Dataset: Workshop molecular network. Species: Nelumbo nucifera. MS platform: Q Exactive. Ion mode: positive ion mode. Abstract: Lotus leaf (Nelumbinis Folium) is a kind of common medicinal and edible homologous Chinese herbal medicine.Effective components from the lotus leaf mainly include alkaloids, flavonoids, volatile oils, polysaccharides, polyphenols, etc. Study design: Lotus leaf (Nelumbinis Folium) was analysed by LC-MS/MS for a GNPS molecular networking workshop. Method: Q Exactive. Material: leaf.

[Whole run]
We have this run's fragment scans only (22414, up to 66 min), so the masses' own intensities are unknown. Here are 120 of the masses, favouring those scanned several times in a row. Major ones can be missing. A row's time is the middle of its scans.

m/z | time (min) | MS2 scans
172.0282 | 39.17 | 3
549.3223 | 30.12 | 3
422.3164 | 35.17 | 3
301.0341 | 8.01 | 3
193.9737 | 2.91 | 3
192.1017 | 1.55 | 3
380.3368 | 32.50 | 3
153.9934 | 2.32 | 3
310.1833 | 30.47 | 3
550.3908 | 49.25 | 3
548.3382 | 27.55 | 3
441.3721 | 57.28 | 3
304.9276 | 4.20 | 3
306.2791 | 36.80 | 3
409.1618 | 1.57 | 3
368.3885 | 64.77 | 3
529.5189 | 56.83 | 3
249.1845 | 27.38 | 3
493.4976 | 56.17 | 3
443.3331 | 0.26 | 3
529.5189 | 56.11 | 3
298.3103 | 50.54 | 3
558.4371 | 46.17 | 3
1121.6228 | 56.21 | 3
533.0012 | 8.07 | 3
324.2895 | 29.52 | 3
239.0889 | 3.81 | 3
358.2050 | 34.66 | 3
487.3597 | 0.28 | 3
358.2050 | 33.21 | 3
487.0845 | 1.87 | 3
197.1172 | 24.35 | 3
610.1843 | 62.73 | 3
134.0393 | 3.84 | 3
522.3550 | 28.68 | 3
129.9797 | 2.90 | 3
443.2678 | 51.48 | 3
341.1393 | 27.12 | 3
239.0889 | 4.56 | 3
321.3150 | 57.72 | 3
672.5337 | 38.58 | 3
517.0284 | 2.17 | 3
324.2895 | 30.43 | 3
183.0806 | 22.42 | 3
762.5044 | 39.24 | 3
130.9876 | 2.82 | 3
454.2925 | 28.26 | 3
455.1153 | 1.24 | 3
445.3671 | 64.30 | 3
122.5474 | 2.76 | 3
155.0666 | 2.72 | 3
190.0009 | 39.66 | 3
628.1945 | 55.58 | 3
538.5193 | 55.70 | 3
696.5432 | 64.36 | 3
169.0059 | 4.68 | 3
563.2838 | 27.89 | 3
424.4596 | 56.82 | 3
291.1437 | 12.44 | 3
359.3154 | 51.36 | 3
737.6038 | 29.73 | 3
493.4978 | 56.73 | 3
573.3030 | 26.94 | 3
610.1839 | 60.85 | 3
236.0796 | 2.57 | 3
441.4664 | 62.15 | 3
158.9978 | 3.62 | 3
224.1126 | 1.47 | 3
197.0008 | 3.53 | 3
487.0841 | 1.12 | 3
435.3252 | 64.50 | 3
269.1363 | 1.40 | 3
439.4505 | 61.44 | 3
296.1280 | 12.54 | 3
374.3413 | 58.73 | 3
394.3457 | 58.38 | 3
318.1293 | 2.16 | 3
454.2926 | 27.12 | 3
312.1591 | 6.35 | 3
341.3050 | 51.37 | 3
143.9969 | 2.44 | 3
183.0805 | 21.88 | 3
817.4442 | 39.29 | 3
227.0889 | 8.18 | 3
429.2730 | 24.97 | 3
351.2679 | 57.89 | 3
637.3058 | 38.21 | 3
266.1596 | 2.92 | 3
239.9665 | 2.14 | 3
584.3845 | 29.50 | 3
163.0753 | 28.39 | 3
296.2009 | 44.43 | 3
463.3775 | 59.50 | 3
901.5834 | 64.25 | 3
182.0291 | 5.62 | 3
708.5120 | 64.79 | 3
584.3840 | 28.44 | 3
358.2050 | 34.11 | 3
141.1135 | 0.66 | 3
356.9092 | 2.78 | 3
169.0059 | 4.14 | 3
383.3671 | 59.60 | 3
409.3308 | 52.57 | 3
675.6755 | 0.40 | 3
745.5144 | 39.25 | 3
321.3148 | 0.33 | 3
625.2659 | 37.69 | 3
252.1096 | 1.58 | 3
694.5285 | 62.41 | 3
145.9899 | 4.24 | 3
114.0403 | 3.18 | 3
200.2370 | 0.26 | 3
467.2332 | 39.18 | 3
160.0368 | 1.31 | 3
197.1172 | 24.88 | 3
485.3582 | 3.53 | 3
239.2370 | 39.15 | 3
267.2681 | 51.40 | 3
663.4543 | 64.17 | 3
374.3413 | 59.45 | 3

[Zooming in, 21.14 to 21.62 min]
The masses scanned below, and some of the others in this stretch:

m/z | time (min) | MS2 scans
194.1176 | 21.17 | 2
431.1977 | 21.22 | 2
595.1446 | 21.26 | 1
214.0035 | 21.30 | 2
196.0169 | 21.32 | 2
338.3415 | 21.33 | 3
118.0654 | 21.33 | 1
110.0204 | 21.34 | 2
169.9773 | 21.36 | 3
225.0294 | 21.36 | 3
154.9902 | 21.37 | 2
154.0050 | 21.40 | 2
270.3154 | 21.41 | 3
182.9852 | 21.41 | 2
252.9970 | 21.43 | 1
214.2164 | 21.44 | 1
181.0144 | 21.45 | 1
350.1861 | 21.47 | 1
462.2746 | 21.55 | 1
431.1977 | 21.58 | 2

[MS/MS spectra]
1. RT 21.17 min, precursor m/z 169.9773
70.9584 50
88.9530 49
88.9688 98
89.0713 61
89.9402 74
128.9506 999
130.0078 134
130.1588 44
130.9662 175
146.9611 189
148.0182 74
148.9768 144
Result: Reads as inorganic or metal-containing ion.

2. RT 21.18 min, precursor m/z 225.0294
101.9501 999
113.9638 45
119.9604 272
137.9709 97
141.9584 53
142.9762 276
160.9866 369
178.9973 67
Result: Reads as inorganic or metal-containing ion.

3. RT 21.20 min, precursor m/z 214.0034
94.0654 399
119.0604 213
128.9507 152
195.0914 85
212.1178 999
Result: Unassigned.

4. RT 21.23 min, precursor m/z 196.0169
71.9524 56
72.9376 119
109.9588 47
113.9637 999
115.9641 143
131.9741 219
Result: Reads as inorganic or metal-containing ion.

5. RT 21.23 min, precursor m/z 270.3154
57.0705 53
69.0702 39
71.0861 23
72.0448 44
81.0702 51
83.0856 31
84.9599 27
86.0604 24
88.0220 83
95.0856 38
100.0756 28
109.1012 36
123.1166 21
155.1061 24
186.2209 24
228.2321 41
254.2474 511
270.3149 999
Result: Best ion formula, uncertain: C18H40N+.

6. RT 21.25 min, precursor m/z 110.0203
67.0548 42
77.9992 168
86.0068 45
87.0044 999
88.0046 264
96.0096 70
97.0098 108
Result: Reads as inorganic or metal-containing ion.

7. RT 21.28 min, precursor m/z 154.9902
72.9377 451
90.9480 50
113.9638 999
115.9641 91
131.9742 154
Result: Reads as inorganic or metal-containing ion.

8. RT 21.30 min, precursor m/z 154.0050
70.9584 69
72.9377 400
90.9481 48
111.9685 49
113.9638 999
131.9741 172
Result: Reads as inorganic or metal-containing ion.

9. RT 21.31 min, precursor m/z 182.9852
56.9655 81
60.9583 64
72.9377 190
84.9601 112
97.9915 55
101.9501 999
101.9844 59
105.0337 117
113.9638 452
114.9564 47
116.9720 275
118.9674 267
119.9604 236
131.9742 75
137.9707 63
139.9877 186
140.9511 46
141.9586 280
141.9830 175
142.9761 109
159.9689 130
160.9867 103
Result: Reads as inorganic or metal-containing ion.

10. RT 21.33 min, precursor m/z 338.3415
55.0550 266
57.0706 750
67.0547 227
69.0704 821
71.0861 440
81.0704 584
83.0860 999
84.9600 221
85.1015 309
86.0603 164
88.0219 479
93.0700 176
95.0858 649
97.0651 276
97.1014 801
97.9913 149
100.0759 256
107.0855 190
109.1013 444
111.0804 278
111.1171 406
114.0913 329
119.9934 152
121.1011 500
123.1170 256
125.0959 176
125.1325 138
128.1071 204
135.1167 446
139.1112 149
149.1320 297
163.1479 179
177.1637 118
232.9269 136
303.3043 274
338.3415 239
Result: C22H43NO, seen as [M+H]+: FA 22:1 amide. The chain is known only by its carbons and double bonds. (fatty acid amide).
Annotated peaks: 338.3415 C22H44NO+ (precursor) | 303.3043 C22H39+ | 177.1637 C13H21+ | 163.1479 C12H19+ | 149.1320 C11H17+ | 139.1112 C9H15O+ | 135.1167 C10H15+ | 128.1071 C7H14NO+ | 125.1325 C9H17+ | 125.0959 C8H13O+ | 123.1170 C9H15+ | 121.1011 C9H13+ | 114.0913 C6H12NO+ | 111.1171 C8H15+ | 111.0804 C7H11O+ | 109.1013 C8H13+ | 107.0855 C8H11+ | 100.0759 C5H10NO+ | 97.1014 C7H13+ | 97.0651 C6H9O+ | 95.0858 C7H11+ | 93.0700 C7H9+ | 86.0603 C4H8NO+ | 85.1015 C6H13+ | 83.0860 C6H11+ | 81.0704 C6H9+ | 71.0861 C5H11+ | 69.0704 C5H9+ | 67.0547 C5H7+ | 57.0706 C4H9+ | 55.0550 C4H7+

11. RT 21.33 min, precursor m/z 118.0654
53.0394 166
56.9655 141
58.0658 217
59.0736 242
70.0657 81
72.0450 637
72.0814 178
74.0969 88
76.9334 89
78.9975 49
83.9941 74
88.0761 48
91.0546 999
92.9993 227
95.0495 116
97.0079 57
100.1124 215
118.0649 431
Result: Composition C8H8N+; not identified further.

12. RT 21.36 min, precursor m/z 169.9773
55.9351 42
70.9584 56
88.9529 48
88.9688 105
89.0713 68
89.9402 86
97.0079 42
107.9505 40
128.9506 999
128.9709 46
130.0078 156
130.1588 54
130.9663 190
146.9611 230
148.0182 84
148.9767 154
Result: Reads as inorganic or metal-containing ion.

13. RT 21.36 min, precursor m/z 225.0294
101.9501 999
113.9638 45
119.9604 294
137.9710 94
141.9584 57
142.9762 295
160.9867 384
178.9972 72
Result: Reads as inorganic or metal-containing ion.

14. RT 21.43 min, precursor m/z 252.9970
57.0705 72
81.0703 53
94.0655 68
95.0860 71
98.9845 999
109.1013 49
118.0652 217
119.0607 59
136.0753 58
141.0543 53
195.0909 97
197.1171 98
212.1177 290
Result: Unassigned.

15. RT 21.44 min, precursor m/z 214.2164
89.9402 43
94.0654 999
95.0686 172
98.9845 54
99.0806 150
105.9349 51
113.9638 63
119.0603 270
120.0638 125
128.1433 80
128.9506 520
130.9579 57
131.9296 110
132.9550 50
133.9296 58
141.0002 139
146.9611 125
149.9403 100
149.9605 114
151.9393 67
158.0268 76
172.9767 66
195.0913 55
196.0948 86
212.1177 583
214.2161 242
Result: Best ion formula, uncertain: C13H28NO+.

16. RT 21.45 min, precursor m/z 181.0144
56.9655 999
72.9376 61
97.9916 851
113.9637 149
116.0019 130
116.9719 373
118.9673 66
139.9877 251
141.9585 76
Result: Reads as inorganic or metal-containing ion.

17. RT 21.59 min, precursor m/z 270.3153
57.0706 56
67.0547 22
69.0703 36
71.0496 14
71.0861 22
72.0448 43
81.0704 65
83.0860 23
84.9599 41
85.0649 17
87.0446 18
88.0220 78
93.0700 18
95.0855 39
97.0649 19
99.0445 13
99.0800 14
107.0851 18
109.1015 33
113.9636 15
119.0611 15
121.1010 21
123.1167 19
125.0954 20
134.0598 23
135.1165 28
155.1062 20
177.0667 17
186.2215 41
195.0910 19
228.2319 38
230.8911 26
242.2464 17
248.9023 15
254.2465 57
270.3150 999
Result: Best ion formula, uncertain: C18H40N+.

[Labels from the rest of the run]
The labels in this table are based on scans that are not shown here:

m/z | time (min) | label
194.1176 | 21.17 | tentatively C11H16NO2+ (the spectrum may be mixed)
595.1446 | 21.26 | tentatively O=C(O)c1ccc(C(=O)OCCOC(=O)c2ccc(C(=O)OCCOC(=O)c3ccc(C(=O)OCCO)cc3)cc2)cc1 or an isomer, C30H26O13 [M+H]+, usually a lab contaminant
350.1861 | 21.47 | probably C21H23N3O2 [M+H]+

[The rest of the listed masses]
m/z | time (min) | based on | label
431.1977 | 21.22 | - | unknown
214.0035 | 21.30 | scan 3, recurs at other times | unknown (perhaps background, or a peak's tail)
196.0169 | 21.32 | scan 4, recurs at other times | probably an inorganic or metal-containing ion (perhaps background, or a peak's tail)
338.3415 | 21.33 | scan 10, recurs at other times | putatively FA 22:1 amide, C22H43NO [M+H]+, usually a lab contaminant (perhaps background, or a peak's tail)
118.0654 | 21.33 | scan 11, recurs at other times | probably C8H8N+ (perhaps background, or a peak's tail)
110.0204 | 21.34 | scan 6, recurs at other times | probably an inorganic or metal-containing ion (perhaps background, or a peak's tail)
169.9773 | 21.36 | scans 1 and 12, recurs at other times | probably an inorganic or metal-containing ion (perhaps background, or a peak's tail)
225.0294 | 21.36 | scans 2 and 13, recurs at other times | probably an inorganic or metal-containing ion (perhaps background, or a peak's tail)
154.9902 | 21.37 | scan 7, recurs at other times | probably an inorganic or metal-containing ion (perhaps background, or a peak's tail)
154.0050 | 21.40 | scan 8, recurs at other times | probably an inorganic or metal-containing ion (perhaps background, or a peak's tail)
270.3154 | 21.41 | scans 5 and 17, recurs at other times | tentatively C18H40N+ (perhaps background, or a peak's tail)
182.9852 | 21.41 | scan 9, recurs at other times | probably an inorganic or metal-containing ion (perhaps background, or a peak's tail)
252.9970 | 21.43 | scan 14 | unknown
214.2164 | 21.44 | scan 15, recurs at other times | tentatively C13H28NO+ (perhaps background, or a peak's tail)
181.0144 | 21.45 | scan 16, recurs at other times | probably an inorganic or metal-containing ion (perhaps background, or a peak's tail)
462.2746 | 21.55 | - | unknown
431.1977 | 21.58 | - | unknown